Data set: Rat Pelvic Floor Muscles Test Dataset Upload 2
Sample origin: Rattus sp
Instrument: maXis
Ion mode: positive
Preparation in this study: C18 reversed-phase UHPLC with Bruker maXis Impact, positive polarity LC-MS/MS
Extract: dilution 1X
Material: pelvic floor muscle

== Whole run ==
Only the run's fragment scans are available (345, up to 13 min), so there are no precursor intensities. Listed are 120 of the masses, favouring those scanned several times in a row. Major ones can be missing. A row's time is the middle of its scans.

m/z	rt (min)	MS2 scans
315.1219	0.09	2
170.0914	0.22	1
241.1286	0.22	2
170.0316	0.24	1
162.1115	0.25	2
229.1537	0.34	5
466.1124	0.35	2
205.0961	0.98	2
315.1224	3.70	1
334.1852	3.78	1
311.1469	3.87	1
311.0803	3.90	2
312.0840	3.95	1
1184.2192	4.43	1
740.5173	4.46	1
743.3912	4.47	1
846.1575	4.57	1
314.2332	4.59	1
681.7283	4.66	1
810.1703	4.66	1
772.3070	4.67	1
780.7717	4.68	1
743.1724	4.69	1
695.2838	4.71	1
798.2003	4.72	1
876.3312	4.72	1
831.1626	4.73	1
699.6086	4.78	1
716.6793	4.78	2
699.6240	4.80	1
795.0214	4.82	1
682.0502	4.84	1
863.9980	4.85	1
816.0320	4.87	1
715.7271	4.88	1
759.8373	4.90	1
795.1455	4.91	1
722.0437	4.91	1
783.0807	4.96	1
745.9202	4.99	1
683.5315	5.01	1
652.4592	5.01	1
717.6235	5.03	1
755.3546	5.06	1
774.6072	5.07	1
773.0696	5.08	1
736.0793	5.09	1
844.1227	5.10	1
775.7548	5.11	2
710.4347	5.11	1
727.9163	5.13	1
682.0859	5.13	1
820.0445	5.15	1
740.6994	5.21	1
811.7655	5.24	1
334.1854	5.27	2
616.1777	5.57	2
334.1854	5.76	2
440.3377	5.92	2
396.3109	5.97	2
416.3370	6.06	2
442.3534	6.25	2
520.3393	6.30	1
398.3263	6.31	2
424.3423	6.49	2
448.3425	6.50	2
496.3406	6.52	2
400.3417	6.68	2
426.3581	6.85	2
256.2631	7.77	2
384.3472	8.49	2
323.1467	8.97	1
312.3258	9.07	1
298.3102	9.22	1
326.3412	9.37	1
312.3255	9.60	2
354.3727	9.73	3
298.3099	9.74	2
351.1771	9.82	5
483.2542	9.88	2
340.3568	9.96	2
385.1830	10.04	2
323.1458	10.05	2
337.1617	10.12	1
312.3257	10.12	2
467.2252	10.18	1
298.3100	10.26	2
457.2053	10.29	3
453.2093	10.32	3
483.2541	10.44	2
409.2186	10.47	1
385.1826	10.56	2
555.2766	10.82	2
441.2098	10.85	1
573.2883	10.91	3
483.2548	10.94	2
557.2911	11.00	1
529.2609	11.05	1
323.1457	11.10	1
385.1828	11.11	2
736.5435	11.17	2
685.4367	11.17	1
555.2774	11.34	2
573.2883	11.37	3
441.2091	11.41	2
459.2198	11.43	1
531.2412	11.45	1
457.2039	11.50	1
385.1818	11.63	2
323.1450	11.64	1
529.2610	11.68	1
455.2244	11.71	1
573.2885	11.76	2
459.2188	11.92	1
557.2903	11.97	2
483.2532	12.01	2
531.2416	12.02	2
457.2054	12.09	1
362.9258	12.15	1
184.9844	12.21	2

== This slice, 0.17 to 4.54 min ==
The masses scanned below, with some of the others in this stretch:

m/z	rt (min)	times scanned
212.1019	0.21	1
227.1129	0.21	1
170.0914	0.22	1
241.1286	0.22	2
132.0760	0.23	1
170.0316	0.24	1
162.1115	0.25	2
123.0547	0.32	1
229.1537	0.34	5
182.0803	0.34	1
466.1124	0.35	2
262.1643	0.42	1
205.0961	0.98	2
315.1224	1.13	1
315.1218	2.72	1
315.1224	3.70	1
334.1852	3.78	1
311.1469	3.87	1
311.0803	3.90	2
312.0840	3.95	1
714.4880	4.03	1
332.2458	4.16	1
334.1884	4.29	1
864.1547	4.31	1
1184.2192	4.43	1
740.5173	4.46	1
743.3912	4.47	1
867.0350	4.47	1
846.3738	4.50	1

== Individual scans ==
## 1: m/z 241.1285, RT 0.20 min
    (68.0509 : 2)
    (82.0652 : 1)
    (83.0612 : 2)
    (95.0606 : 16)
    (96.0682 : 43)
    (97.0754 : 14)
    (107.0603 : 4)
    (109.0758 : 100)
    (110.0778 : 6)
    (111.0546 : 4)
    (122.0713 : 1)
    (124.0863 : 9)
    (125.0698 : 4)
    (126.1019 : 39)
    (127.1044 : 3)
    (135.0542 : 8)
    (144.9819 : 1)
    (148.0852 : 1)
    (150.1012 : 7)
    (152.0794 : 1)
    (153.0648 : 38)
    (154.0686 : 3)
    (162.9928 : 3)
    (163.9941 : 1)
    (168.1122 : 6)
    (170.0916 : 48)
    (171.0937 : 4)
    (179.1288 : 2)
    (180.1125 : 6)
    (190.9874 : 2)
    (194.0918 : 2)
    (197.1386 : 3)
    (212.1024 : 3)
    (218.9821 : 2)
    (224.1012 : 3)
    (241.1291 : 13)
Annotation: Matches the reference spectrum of Anserine. Formula C10H16N4O3, ion [M+H]+, structure Cn1cncc1CC(N=C(O)CCN)C(=O)O.
Peaks:
  82.0652 C5H8N+
  95.0606 C5H7N2+ (piece *Cc1cncn1C)
  97.0754 C5H9N2+ (piece *Cc1cncn1C)
  107.0603 C6H7N2+
  109.0758 C6H9N2+
  111.0546 C5H7N2O+
  124.0863 C6H10N3+
  125.0698 C6H9N2O+
  126.1019 C6H12N3+
  135.0542 C7H7N2O+
  150.1012 C8H12N3+
  153.0648 C7H9N2O2+ (piece *C(Cc1cncn1C)C(=O)O)
  168.1122 C8H14N3O+
  170.0916 C7H12N3O2+
  179.1288 C9H15N4+
  180.1125 C9H14N3O+
  194.0918 C9H12N3O2+
  197.1386 C9H17N4O+
  212.1024 C9H14N3O3+
  241.1291 C10H17N4O3+ (precursor)

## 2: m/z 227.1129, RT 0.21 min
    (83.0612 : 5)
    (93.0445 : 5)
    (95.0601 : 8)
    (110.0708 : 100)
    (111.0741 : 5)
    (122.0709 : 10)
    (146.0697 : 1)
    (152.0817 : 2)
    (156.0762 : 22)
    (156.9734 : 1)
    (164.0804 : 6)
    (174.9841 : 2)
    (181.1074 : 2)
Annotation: Level 2: Carnosine | C9H14N4O3 | [M+H]+ | NCCC(O)=NC(Cc1cnc[nH]1)C(=O)O.
Peaks:
  93.0445 C5H5N2+
  95.0601 C5H7N2+
  110.0708 C5H8N3+ histidine immonium
  122.0709 C6H8N3+
  152.0817 C7H10N3O+
  156.0762 C6H10N3O2+
  164.0804 C8H10N3O+

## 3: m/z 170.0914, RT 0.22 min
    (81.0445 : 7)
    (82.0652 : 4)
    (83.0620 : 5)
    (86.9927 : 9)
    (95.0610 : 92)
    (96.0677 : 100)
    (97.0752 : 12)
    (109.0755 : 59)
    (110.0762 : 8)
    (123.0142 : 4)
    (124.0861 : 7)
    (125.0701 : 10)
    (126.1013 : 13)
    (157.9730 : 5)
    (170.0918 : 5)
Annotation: 3-methylhistidine, C7H11N3O2, [M+H]+, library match (level 2). SMILES Cn1cncc1CC(N)C(=O)O. (Carboxylic acids and derivatives).
Peaks:
  81.0445 C4H5N2+ (piece *c1cncn1C)
  82.0652 C5H8N+
  95.0610 C5H7N2+ (piece *Cc1cncn1C)
  97.0752 C5H9N2+ (piece *Cc1cncn1C)
  109.0755 C6H9N2+
  125.0701 C6H9N2O+
  126.1013 C6H12N3+
  170.0918 C7H12N3O2+ (precursor)

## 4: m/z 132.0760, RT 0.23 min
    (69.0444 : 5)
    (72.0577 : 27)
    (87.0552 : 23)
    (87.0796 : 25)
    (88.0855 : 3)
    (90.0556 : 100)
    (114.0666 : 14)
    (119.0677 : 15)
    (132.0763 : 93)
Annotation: Likely formula C4H9N3O2 ([M+H]+, ion C4H10N3O2+). (p = 0.93). Likely class: Carboxylic acids and derivatives. This scan alone may not settle the call.
Structure candidates for C4H9N3O2 [M+H]+, most likely first:
  Creatine, CN(CC(=O)O)C(=N)N 40%
  2-carbamimidamidopropanoic acid, CC(NC(=N)N)C(=O)O 9%
  2-[[(E)-aminomethylideneamino]-methylamino]acetic acid, CN(CC(=O)O)N=CN 3%
  other 48%
Peaks:
  69.0444 C3H5N2+
  87.0552 C3H7N2O+
  90.0556 C3H8NO2+
  114.0666 C4H8N3O+
  132.0763 C4H10N3O2+ (precursor)

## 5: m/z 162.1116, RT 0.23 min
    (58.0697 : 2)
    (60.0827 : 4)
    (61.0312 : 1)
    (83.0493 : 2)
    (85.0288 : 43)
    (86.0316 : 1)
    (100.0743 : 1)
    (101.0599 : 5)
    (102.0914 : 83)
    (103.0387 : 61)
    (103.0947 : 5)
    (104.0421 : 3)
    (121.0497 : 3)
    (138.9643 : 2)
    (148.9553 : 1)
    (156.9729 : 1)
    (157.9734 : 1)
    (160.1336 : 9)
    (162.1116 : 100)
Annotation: Ion formula C7H16NO3+; adduct and structure open. (p = 1.00).
Peaks:
  85.0288 C4H5O2+
  101.0599 C5H9O2+
  102.0914 C5H12NO+
  103.0387 C4H7O3+
  162.1116 C7H16NO3+ (precursor)

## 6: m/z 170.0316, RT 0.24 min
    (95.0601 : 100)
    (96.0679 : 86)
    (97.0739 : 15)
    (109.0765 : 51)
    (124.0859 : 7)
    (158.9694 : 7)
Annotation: Elutes with scan 4, and together they fit one molecule, C4H9N3O2, as [M+H]+ there and [M+K]+ here. That would make the ion C4H9KN3O2+.

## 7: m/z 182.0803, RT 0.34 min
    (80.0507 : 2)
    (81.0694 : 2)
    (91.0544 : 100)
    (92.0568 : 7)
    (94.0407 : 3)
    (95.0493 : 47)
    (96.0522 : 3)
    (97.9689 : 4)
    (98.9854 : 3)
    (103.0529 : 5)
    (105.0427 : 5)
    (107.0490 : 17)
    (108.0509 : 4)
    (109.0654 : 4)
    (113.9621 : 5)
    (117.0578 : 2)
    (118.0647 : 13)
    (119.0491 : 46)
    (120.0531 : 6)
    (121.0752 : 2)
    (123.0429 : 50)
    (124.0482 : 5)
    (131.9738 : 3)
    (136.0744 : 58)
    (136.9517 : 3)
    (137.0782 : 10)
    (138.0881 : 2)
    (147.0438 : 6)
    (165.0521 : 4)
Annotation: Tyrosine, C9H11NO3, [M+H]+, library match (level 2). SMILES NC(Cc1ccc(O)cc1)C(=O)O. Compound class: Organic acids and derivatives / Carboxylic acids and derivatives.
Peaks:
  81.0694 C6H9+
  91.0544 C7H7+ benzyl/tropylium
  95.0493 C6H7O+ (piece *c1ccc(O)cc1)
  107.0490 C7H7O+ hydroxybenzyl
  109.0654 C7H9O+ (piece *Cc1ccc(O)cc1)
  118.0647 C8H8N+
  119.0491 C8H7O+
  136.0744 C8H10NO+ tyrosine immonium
  147.0438 C9H7O2+

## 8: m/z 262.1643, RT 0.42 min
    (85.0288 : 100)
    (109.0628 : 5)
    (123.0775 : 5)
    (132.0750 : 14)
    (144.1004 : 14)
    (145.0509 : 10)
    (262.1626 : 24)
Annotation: [M+H]+ of CAR 5:0;O, C12H23NO5 (rule-based lipid annotation).
Peaks:
  85.0288 C4H5O2+
  262.1626 C12H24NO5+ (precursor)

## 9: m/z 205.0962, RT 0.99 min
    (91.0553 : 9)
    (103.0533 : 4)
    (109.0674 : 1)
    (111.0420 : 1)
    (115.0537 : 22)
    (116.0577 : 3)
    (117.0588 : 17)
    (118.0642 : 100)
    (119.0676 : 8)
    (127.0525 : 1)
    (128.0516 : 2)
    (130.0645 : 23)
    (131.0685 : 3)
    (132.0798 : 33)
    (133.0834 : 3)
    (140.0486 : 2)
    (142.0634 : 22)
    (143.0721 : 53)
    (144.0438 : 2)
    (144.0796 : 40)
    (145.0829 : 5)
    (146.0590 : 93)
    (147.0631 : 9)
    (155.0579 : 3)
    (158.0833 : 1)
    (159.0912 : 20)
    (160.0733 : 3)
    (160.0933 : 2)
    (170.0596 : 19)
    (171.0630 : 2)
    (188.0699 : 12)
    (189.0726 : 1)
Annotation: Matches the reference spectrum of Tryptophan. Formula C11H12N2O2, ion [M+H]+, structure NC(Cc1c[nH]c2ccccc12)C(=O)O. Belongs to Organoheterocyclic compounds / Indoles and derivatives.
Peaks:
  115.0537 C9H7+
  118.0642 C8H8N+ (piece *c1c[nH]c2ccccc12)
  130.0645 C9H8N+ indolylmethyl (quinolinium)
  132.0798 C9H10N+ (piece *Cc1c[nH]c2ccccc12)
  143.0721 C10H9N+•
  144.0796 C10H10N+
  146.0590 C9H8NO+
  159.0912 C10H11N2+ tryptophan immonium
  170.0596 C11H8NO+
  188.0699 C11H10NO2+

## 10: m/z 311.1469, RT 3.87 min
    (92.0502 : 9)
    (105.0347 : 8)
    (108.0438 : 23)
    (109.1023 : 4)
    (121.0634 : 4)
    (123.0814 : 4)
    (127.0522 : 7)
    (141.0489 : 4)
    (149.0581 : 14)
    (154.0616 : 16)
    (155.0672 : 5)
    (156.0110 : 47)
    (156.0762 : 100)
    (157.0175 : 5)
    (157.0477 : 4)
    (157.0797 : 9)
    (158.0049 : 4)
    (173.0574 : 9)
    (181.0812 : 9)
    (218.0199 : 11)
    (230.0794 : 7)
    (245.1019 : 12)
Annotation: The ion at 156.0762 would be the monomer if this is a proton-bound dimer. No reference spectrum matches. No formula scored well. Fragments with one fitting formula: 156.0762 C6H10N3O2+, 108.0438 C6H6NO+.

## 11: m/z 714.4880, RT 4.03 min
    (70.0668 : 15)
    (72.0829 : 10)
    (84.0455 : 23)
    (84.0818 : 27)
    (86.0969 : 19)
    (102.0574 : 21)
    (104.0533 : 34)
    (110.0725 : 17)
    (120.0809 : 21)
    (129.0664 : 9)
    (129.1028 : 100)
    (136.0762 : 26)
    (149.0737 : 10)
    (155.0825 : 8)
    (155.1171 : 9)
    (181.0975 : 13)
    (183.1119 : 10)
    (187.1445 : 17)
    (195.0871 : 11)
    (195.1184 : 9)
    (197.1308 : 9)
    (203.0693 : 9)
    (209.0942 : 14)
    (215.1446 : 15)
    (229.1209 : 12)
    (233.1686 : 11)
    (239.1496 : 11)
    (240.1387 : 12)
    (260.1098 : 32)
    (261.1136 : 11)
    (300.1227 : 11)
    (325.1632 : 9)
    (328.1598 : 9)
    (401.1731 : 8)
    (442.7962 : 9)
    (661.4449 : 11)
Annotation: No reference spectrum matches. No formula scored well. Fragments with one fitting formula: 155.1171 C8H15N2O+, 120.0809 C8H10N+. Commonly read as 120.0809 (phenylalanine immonium), though other structures fit.

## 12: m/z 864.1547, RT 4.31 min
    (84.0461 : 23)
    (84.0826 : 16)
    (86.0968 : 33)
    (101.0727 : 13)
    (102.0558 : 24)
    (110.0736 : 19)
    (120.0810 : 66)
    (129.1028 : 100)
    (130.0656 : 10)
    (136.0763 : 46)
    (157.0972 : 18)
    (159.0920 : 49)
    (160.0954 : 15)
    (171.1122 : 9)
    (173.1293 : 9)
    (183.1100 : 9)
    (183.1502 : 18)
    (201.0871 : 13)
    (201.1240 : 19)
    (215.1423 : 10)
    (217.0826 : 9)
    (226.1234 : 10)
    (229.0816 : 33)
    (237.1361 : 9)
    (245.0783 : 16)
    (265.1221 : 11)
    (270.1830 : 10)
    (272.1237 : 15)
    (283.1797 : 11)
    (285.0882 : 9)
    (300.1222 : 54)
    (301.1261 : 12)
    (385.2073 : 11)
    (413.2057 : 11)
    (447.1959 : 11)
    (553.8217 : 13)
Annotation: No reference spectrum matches. No formula scored well. Fragments with one fitting formula: 171.1122 C8H15N2O2+, 157.0972 C7H13N2O2+, 120.0810 C8H10N+, 86.0968 C5H12N+. Commonly read as 120.0810 (phenylalanine immonium), 86.0968 (leucine or isoleucine immonium), though other structures fit.

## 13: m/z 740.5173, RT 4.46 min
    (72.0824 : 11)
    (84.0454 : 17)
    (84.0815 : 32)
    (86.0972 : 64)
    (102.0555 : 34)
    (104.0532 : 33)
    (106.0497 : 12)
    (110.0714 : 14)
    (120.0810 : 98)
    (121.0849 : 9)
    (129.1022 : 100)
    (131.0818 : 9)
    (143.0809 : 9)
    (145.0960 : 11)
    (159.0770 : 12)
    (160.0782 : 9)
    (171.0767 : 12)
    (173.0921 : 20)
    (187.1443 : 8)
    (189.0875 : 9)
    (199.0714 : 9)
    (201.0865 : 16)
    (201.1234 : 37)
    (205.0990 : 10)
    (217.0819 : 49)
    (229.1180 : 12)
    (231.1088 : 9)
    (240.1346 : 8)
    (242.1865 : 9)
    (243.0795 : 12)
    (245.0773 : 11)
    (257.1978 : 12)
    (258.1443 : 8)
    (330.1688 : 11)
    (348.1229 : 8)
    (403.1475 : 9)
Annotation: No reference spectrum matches. No formula scored well. Fragments with one fitting formula: 143.0809 C6H11N2O2+, 129.1022 C6H13N2O+, 120.0810 C8H10N+, 106.0497 C3H8NO3+. Commonly read as 120.0810 (phenylalanine immonium), though other structures fit.

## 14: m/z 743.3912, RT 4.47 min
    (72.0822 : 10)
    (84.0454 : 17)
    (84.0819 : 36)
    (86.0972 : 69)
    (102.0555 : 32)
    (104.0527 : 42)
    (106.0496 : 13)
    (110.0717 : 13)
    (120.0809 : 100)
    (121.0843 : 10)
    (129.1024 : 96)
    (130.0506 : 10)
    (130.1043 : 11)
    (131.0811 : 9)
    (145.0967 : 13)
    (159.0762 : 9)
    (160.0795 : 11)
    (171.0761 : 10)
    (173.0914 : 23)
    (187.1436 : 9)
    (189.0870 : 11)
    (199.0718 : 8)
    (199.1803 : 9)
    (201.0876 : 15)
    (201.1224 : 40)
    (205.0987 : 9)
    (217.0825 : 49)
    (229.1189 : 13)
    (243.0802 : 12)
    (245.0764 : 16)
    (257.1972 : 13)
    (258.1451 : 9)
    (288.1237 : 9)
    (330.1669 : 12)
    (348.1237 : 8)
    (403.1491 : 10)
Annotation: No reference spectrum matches. No formula scored well. Fragments with one fitting formula: 173.0914 C7H13N2O3+, 171.0761 C7H11N2O3+, 159.0762 C6H11N2O3+, 145.0967 C6H13N2O2+, 131.0811 C5H11N2O2+, 129.1024 C6H13N2O+, 120.0809 C8H10N+, 106.0496 C3H8NO3+. Commonly read as 120.0809 (phenylalanine immonium), though other structures fit.

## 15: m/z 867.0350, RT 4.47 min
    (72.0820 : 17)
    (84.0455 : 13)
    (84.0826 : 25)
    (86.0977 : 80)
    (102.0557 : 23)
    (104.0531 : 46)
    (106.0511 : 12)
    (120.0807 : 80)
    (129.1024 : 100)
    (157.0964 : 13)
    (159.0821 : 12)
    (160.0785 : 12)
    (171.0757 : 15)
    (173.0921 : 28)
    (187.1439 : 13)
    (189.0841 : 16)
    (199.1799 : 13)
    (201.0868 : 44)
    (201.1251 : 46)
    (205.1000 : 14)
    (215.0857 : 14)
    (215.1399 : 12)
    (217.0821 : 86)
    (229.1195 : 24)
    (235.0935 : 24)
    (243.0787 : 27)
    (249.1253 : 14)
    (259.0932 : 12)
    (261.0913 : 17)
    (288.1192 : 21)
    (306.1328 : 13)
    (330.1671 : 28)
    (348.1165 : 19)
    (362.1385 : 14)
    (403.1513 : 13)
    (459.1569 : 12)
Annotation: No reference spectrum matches. No formula scored well. Fragments with one fitting formula: 171.0757 C7H11N2O3+, 157.0964 C7H13N2O2+, 129.1024 C6H13N2O+, 120.0807 C8H10N+. Commonly read as 120.0807 (phenylalanine immonium), though other structures fit.

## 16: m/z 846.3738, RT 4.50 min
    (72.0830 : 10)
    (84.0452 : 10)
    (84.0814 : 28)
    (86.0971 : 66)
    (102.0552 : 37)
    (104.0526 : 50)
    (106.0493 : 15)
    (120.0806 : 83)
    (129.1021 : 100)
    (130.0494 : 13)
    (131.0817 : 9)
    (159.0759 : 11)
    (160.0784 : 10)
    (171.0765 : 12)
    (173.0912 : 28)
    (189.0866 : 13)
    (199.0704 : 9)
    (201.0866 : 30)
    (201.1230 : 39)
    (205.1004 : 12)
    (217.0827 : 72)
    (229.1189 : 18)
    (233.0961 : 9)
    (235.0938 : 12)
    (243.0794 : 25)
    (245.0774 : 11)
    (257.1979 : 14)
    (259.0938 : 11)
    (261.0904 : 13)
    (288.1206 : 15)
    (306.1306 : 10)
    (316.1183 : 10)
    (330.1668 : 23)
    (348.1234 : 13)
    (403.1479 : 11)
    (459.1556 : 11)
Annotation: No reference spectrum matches. No formula scored well. Fragments with one fitting formula: 173.0912 C7H13N2O3+, 159.0759 C6H11N2O3+, 130.0494 C5H8NO3+, 129.1021 C6H13N2O+, 120.0806 C8H10N+, 106.0493 C3H8NO3+, 102.0552 C4H8NO2+. Commonly read as 120.0806 (phenylalanine immonium), though other structures fit.

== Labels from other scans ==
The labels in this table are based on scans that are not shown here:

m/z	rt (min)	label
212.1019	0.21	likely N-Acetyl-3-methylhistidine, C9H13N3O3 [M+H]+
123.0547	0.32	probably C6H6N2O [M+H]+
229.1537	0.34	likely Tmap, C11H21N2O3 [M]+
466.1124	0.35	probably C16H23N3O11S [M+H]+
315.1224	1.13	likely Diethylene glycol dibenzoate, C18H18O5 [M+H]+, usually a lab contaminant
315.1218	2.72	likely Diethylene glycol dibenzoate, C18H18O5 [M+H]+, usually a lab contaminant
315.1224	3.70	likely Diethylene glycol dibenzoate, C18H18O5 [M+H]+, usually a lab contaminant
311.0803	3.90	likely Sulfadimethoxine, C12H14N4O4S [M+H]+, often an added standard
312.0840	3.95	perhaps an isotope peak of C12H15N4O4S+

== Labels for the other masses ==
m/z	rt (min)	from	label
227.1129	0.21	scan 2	putatively Carnosine, C9H14N4O3 [M+H]+
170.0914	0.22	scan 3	putatively 3-methylhistidine, C7H11N3O2 [M+H]+
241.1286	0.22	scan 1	putatively Anserine, C10H16N4O3 [M+H]+
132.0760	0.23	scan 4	probably C4H9N3O2 [M+H]+
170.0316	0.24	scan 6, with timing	probably [M+K]+ of the molecule that gives 132.0760 (C4H9N3O2)
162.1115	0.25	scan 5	C7H16NO3+
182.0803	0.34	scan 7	putatively Tyrosine, C9H11NO3 [M+H]+
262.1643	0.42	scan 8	CAR 5:0;O, C12H23NO5 [M+H]+
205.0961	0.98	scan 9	putatively Tryptophan, C11H12N2O2 [M+H]+
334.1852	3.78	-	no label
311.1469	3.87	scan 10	no label
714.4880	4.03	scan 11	no label
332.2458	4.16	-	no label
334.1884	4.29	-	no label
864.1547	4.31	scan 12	no label
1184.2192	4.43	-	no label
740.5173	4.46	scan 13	no label
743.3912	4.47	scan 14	no label
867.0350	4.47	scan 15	no label
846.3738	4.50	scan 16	no label

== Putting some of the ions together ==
- At 0.23 min, 2 masses probably come from one molecule, C4H9N3O2: 132.0760 [M+H]+ and 170.0316 [M+K]+.